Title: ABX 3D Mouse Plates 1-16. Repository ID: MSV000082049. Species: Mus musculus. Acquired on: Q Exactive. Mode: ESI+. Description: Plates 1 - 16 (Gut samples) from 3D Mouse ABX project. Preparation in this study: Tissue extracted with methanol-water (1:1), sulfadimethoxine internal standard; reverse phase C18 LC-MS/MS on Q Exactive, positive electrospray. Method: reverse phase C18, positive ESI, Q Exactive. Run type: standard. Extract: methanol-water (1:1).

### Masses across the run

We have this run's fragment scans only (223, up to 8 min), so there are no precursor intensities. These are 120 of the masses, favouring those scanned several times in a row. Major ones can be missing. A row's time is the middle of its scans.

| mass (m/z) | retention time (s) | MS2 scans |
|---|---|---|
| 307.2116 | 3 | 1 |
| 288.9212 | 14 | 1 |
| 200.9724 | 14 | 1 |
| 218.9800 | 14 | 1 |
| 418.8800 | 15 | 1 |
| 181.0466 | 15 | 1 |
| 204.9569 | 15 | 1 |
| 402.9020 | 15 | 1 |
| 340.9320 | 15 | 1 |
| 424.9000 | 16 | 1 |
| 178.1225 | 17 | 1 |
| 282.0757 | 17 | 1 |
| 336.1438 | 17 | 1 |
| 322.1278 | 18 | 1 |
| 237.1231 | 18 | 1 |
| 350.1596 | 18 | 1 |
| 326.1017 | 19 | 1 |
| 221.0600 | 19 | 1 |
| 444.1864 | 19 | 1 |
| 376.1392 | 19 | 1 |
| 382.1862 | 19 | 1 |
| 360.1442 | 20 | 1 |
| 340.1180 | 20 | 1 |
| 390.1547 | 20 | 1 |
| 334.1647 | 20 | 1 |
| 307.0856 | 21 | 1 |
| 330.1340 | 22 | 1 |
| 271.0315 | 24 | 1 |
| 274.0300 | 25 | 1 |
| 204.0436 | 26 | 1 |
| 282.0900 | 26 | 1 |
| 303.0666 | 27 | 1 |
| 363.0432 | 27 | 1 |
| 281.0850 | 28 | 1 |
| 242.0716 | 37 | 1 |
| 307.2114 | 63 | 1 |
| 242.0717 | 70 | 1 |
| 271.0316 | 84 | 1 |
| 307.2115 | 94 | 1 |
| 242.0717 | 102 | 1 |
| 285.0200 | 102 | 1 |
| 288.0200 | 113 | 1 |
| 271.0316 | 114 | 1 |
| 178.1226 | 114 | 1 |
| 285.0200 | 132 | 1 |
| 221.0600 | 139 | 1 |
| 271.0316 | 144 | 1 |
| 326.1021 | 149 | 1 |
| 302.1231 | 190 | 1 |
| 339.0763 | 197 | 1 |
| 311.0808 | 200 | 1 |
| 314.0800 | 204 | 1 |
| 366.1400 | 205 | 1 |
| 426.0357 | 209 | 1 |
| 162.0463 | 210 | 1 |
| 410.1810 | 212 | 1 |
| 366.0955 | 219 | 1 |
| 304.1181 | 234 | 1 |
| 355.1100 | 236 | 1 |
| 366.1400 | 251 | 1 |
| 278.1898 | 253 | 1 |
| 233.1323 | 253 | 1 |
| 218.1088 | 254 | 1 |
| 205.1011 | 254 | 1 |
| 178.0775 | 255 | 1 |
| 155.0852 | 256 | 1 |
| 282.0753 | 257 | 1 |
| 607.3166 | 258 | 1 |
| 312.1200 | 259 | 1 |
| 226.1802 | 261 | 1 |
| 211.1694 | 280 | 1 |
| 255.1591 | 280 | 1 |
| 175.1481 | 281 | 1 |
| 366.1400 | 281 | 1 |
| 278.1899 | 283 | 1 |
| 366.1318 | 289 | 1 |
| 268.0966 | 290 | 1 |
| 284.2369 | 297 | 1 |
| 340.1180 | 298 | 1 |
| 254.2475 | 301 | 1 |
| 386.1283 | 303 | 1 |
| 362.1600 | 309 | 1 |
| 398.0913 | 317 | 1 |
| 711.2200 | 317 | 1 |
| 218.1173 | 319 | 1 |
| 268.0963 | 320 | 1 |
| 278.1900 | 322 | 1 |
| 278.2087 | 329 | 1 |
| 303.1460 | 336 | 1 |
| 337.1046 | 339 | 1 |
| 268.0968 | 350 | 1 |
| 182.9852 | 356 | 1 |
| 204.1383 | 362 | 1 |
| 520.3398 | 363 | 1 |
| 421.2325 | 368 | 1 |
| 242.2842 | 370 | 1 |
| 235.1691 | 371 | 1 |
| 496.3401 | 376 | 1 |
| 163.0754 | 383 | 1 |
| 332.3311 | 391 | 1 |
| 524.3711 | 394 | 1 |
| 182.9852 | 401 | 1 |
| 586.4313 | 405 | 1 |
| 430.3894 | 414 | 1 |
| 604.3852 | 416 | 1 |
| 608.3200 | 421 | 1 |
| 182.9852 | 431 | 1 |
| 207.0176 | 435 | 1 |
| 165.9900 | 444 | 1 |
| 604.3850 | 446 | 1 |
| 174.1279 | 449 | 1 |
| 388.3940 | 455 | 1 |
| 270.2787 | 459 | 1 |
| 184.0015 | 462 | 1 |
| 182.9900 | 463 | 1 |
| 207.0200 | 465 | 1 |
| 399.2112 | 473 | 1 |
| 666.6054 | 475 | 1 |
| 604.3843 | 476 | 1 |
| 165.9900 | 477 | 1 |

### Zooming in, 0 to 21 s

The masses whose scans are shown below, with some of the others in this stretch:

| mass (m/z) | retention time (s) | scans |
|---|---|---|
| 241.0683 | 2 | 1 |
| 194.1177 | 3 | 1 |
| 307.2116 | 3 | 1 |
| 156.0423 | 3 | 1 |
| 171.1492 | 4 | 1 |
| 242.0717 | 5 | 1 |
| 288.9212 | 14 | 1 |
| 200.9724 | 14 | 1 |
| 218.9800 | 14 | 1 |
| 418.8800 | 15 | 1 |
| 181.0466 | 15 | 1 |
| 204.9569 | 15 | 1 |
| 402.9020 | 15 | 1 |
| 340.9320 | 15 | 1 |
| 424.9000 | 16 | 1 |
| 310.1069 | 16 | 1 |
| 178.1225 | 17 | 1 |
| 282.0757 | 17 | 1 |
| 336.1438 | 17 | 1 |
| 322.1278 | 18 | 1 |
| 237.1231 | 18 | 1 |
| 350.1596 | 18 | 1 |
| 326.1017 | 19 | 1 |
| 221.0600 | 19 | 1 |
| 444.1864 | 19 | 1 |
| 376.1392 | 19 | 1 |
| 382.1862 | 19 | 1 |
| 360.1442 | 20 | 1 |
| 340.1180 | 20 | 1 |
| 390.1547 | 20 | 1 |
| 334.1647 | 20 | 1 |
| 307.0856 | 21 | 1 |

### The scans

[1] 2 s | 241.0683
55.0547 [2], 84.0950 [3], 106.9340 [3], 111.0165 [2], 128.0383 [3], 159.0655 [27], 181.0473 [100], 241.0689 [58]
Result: [M+Na]+ of C9H14O6; best candidate, uncertain: triacetin, CC(=O)OCC(COC(C)=O)OC(C)=O. Estimated probability 0.55.
Peaks: m/z 241.0689 C9H14NaO6+ (precursor) | m/z 181.0473 C7H10NaO4+ | m/z 159.0655 C7H11O4+
Chance of each structure for C9H14O6 [M+Na]+: 0.55 triacetin, CC(=O)OCC(COC(C)=O)OC(C)=O | 0.07 dimethyl 3-acetyloxypentanedioate, COC(=O)CC(CC(=O)OC)OC(C)=O | 0.38 none of these

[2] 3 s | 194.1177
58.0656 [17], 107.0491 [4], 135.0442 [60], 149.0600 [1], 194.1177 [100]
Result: [M]+ of C11H16NO2; best candidate, uncertain: (4-carboxyphenyl)methyl-trimethylazanium, C[N+](C)(C)Cc1ccc(C(=O)O)cc1. Estimated probability 0.58.
Peaks: m/z 194.1177 C11H16NO2+ (precursor) | m/z 135.0442 C8H7O2+ | m/z 107.0491 C7H7O+ | m/z 58.0656 C3H8N+
Chance of each structure for C11H16NO2 [M]+: 0.58 (4-carboxyphenyl)methyl-trimethylazanium, C[N+](C)(C)Cc1ccc(C(=O)O)cc1 | 0.06 (3-carboxyphenyl)methyl-trimethylazanium, C[N+](C)(C)Cc1cccc(C(=O)O)c1 | 0.36 none of these

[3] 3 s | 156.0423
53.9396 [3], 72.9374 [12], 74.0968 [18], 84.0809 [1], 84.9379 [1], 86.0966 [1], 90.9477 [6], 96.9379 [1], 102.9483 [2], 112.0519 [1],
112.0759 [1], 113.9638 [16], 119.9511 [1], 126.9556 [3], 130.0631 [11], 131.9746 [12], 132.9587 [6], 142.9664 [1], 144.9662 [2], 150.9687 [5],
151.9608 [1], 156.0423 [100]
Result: No confident formula. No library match.

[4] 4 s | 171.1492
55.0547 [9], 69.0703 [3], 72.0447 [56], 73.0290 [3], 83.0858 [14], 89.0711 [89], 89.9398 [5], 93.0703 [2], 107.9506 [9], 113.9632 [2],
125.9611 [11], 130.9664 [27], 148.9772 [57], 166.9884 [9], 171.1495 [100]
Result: [M+H]+ of C9H18N2O; best candidate, uncertain: 3-Cyclohexyl-1,1-dimethylurea, CN(C)C(=O)NC1CCCCC1. Estimated probability 0.59.
Peaks: m/z 171.1495 C9H19N2O+ (precursor) | m/z 89.0711 C3H9N2O+ | m/z 83.0858 C6H11+ | m/z 72.0447 C3H6NO+ | m/z 55.0547 C4H7+
Chance of each structure for C9H18N2O [M+H]+: 0.59 3-Cyclohexyl-1,1-dimethylurea, CN(C)C(=O)NC1CCCCC1 | 0.41 none of these

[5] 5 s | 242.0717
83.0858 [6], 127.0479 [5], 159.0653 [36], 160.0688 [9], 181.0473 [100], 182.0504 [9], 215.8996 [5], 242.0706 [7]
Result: [M+Na]+ of C9H14O6; best candidate, uncertain: triacetin, CC(=O)OCC(COC(C)=O)OC(C)=O. What was isolated is the M+1 isotope of that ion. Estimated probability 0.52.

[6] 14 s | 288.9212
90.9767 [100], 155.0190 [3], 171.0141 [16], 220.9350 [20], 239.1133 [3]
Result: Reads as inorganic or metal-containing ion. Estimated probability 0.65.

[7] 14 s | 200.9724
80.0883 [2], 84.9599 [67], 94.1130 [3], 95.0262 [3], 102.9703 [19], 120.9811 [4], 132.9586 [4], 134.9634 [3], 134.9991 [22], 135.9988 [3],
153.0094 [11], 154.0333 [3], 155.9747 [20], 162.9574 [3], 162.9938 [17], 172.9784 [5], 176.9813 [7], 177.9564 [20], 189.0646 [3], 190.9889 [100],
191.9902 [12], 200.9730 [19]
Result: Likely calcium adduct ion: CaC8H3NO3+. Estimated probability 0.93.

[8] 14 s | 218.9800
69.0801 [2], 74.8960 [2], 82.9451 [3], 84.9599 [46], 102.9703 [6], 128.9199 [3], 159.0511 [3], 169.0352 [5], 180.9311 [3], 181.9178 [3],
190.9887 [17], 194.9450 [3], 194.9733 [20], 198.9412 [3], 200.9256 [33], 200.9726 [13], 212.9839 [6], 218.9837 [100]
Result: Reads as inorganic or metal-containing ion. Estimated probability 0.80.

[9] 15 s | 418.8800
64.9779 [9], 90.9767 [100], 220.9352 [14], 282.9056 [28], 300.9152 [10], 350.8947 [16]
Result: Reads as inorganic or metal-containing ion. Estimated probability 0.80.

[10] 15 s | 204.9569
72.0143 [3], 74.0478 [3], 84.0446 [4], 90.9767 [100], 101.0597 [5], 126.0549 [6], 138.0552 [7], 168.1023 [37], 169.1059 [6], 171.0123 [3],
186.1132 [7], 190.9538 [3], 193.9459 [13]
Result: No confident formula. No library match.

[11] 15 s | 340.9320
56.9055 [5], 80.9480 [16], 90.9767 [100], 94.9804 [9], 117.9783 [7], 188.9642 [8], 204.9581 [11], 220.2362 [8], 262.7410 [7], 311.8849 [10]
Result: Reads as inorganic or metal-containing ion. Estimated probability 0.80.

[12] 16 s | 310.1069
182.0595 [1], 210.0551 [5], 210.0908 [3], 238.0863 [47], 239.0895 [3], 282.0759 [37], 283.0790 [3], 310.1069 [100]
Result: Tentative composition C18H16NO4+. Estimated probability 0.58.
Peaks: m/z 310.1069 C18H16NO4+ (precursor) | m/z 282.0759 C16H12NO4+ | m/z 238.0863 C15H12NO2+ | m/z 210.0908 C14H12NO+ | m/z 210.0551 C13H8NO2+

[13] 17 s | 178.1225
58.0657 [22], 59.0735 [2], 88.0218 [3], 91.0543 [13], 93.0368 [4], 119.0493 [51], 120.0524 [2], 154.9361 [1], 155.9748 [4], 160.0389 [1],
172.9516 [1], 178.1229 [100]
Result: Ion formula C11H16NO+; adduct and structure open. Estimated probability 1.00. Class: Benzene and substituted derivatives.
Peaks: m/z 178.1229 C11H16NO+ (precursor) | m/z 119.0493 C8H7O+ | m/z 91.0543 C7H7+ | m/z 58.0657 C3H8N+
Chance of each structure for C11H16NO [M]+: 0.18 (3-formylphenyl)methyl-trimethylazanium, C[N+](C)(C)Cc1cccc(C=O)c1 | 0.18 (2-formylphenyl)methyl-trimethylazanium, C[N+](C)(C)Cc1ccccc1C=O | 0.16 trimethyl(phenacyl)azanium, C[N+](C)(C)CC(=O)c1ccccc1 | 0.04 (4-formylphenyl)methyl-trimethylazanium, C[N+](C)(C)Cc1ccc(C=O)cc1 | 0.44 none of these

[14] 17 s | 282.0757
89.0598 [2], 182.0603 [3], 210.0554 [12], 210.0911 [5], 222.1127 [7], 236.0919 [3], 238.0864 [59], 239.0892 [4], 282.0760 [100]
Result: Likely formula C16H11NO4 ([M+H]+, ion C16H12NO4+). Estimated probability 0.81.
Peaks: m/z 282.0760 C16H12NO4+ (precursor) | m/z 238.0864 C15H12NO2+ | m/z 210.0911 C14H12NO+ | m/z 210.0554 C13H8NO2+ | m/z 182.0603 C12H8NO+

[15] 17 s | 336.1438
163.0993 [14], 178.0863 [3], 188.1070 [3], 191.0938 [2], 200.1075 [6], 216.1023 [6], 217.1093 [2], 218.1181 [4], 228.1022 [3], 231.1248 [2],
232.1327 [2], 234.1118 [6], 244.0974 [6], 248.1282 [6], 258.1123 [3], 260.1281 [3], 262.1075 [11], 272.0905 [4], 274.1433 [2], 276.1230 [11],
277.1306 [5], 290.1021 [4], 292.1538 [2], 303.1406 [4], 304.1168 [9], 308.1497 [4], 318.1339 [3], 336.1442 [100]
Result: Tentative composition C17H22NO6+. Estimated probability 0.75.
Peaks: m/z 336.1442 C17H22NO6+ (precursor) | m/z 318.1339 C17H20NO5+ | m/z 308.1497 C16H22NO5+ | m/z 304.1168 C16H18NO5+ | m/z 292.1538 C16H22NO4+ | m/z 290.1021 C15H16NO5+ | m/z 277.1306 C15H19NO4+• | m/z 276.1230 C15H18NO4+ | m/z 274.1433 C16H20NO3+ | m/z 262.1075 C14H16NO4+ | m/z 260.1281 C15H18NO3+ | m/z 258.1123 C15H16NO3+ | m/z 248.1282 C14H18NO3+ | m/z 244.0974 C14H14NO3+ | m/z 234.1118 C13H16NO3+ | m/z 232.1327 C14H18NO2+ | m/z 231.1248 C14H17NO2+• | m/z 228.1022 C14H14NO2+ | m/z 218.1181 C13H16NO2+ | m/z 217.1093 C13H15NO2+• | m/z 216.1023 C13H14NO2+ | m/z 200.1075 C13H14NO+ | m/z 191.0938 C11H13NO2+• | m/z 188.1070 C12H14NO+ | m/z 178.0863 C10H12NO2+ | m/z 163.0993 C10H13NO+•

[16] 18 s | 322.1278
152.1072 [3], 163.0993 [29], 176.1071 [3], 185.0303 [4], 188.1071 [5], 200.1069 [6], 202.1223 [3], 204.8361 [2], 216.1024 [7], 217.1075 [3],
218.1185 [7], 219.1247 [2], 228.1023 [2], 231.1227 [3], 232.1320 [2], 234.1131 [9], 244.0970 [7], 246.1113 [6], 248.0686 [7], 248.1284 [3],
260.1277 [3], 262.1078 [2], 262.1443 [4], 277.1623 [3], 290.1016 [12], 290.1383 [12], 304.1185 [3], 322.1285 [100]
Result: Tentative composition C16H20NO6+. Estimated probability 0.86.
Peaks: m/z 322.1285 C16H20NO6+ (precursor) | m/z 304.1185 C16H18NO5+ | m/z 290.1016 C15H16NO5+ | m/z 262.1078 C14H16NO4+ | m/z 260.1277 C15H18NO3+ | m/z 248.1284 C14H18NO3+ | m/z 248.0686 C13H12O5+• | m/z 244.0970 C14H14NO3+ | m/z 234.1131 C13H16NO3+ | m/z 228.1023 C14H14NO2+ | m/z 218.1185 C13H16NO2+ | m/z 216.1024 C13H14NO2+ | m/z 202.1223 C13H16NO+ | m/z 200.1069 C13H14NO+ | m/z 188.1071 C12H14NO+ | m/z 176.1071 C11H14NO+ | m/z 163.0993 C10H13NO+• | m/z 152.1072 C9H14NO+

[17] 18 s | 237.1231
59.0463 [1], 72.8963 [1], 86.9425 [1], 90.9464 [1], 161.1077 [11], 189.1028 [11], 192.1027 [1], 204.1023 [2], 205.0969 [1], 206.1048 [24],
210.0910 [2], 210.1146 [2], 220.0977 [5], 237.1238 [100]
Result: Ion formula C12H17N2O3+; adduct and structure open. Estimated probability 0.99.
Peaks: m/z 237.1238 C12H17N2O3+ (precursor) | m/z 220.0977 C12H14NO3+ | m/z 206.1048 C11H14N2O2+• | m/z 205.0969 C11H13N2O2+ | m/z 192.1027 C11H14NO2+ | m/z 189.1028 C11H13N2O+ | m/z 161.1077 C10H13N2+

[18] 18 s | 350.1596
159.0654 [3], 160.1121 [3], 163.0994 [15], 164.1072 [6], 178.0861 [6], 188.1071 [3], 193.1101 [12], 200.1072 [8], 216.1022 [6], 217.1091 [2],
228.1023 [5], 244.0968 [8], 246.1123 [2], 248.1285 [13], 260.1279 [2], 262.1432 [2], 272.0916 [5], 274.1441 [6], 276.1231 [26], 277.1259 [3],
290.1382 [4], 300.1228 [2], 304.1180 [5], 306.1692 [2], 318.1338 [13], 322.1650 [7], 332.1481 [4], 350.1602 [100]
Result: Ion formula C18H24NO6+; adduct and structure open. Estimated probability 1.00.
Peaks: m/z 350.1602 C18H24NO6+ (precursor) | m/z 332.1481 C18H22NO5+ | m/z 322.1650 C17H24NO5+ | m/z 318.1338 C17H20NO5+ | m/z 306.1692 C17H24NO4+ | m/z 304.1180 C16H18NO5+ | m/z 300.1228 C17H18NO4+ | m/z 290.1382 C16H20NO4+ | m/z 276.1231 C15H18NO4+ | m/z 274.1441 C16H20NO3+ | m/z 272.0916 C15H14NO4+ | m/z 262.1432 C15H20NO3+ | m/z 260.1279 C15H18NO3+ | m/z 248.1285 C14H18NO3+ | m/z 246.1123 C14H16NO3+ | m/z 244.0968 C14H14NO3+ | m/z 228.1023 C14H14NO2+ | m/z 216.1022 C13H14NO2+ | m/z 200.1072 C13H14NO+ | m/z 193.1101 C11H15NO2+• | m/z 188.1071 C12H14NO+ | m/z 178.0861 C10H12NO2+ | m/z 164.1072 C10H14NO+ | m/z 163.0994 C10H13NO+• | m/z 160.1121 C11H14N+ | m/z 159.0654 C7H11O4+

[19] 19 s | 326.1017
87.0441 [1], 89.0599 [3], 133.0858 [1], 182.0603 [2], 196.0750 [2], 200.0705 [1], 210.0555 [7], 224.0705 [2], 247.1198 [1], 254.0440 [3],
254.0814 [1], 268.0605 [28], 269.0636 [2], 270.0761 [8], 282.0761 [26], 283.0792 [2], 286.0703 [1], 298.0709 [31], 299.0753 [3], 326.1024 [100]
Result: Ion formula C18H16NO5+; adduct and structure open. Estimated probability 0.95.
Peaks: m/z 326.1024 C18H16NO5+ (precursor) | m/z 298.0709 C16H12NO5+ | m/z 286.0703 C15H12NO5+ | m/z 282.0761 C16H12NO4+ | m/z 270.0761 C15H12NO4+ | m/z 268.0605 C15H10NO4+ | m/z 254.0814 C15H12NO3+ | m/z 254.0440 C14H8NO4+ | m/z 224.0705 C14H10NO2+ | m/z 210.0555 C13H8NO2+ | m/z 196.0750 C13H10NO+ | m/z 182.0603 C12H8NO+

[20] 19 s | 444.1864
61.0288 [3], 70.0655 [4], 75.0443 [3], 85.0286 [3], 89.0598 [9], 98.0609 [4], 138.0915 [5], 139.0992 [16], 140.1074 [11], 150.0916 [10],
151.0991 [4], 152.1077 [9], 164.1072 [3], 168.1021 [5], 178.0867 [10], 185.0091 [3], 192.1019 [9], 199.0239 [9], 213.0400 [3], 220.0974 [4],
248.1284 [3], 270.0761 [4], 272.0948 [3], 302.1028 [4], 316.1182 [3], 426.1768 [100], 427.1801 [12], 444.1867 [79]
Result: C20H30NO10+ fits the precursor's mass; [M+H]+ of C20H29NO10. Structure not assigned.
Peaks: m/z 444.1867 C20H30NO10+ (precursor) | m/z 426.1768 C20H28NO9+ | m/z 199.0239 C8H7O6+ | m/z 192.1019 C11H14NO2+ | m/z 178.0867 C10H12NO2+ | m/z 168.1021 C9H14NO2+ | m/z 152.1077 C9H14NO+ | m/z 150.0916 C9H12NO+ | m/z 140.1074 C8H14NO+ | m/z 138.0915 C8H12NO+ | m/z 89.0598 C4H9O2+

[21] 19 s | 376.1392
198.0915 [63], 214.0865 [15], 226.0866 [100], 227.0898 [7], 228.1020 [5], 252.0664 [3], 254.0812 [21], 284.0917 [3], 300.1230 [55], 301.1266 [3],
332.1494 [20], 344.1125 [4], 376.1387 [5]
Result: Likely formula C19H21NO7 ([M+H]+, ion C19H22NO7+). Estimated probability 0.90.
Peaks: m/z 376.1387 C19H22NO7+ (precursor) | m/z 344.1125 C18H18NO6+ | m/z 332.1494 C18H22NO5+ | m/z 300.1230 C17H18NO4+ | m/z 254.0812 C15H12NO3+ | m/z 228.1020 C14H14NO2+ | m/z 226.0866 C14H12NO2+ | m/z 214.0865 C13H12NO2+ | m/z 198.0915 C13H12NO+

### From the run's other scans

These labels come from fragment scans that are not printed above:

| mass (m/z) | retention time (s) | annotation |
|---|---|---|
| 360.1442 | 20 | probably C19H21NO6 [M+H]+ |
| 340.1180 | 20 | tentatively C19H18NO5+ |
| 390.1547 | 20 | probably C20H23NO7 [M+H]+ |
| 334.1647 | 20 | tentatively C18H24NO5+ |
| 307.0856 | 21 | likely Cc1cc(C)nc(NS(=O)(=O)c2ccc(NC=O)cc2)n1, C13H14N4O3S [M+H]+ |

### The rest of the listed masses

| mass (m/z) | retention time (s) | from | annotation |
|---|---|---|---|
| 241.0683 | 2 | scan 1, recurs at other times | tentatively triacetin, C9H14O6 [M+Na]+ (perhaps background, or a peak's tail) |
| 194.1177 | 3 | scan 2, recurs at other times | tentatively (4-carboxyphenyl)methyl-trimethylazanium, C11H16NO2 [M]+, usually a lab contaminant (perhaps background, or a peak's tail) |
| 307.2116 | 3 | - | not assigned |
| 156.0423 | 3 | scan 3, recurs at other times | not assigned (perhaps background, or a peak's tail) |
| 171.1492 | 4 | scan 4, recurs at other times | tentatively 3-Cyclohexyl-1,1-dimethylurea, C9H18N2O [M+H]+ (perhaps background, or a peak's tail) |
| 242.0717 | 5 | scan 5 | perhaps an isotope peak of C9H14NaO6+ |
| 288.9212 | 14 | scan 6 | probably an inorganic or metal-containing ion |
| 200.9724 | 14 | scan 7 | probably a calcium adduct ion |
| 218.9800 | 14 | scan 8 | probably an inorganic or metal-containing ion |
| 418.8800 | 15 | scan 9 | probably an inorganic or metal-containing ion |
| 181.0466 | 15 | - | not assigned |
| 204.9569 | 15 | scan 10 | not assigned |
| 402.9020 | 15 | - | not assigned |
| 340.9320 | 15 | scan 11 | probably an inorganic or metal-containing ion |
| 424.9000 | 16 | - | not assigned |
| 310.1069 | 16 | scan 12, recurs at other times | tentatively C18H16NO4+ (perhaps background, or a peak's tail) |
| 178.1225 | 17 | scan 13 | C11H16NO+ |
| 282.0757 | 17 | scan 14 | probably C16H11NO4 [M+H]+ |
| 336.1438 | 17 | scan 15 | tentatively C17H22NO6+ |
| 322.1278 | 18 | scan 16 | tentatively C16H20NO6+ |
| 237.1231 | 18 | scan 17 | C12H17N2O3+ |
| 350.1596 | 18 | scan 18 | C18H24NO6+ |
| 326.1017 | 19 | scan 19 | C18H16NO5+ |
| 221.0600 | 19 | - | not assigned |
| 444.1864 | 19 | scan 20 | probably C20H29NO10 [M+H]+ |
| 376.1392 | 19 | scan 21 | probably C19H21NO7 [M+H]+ |
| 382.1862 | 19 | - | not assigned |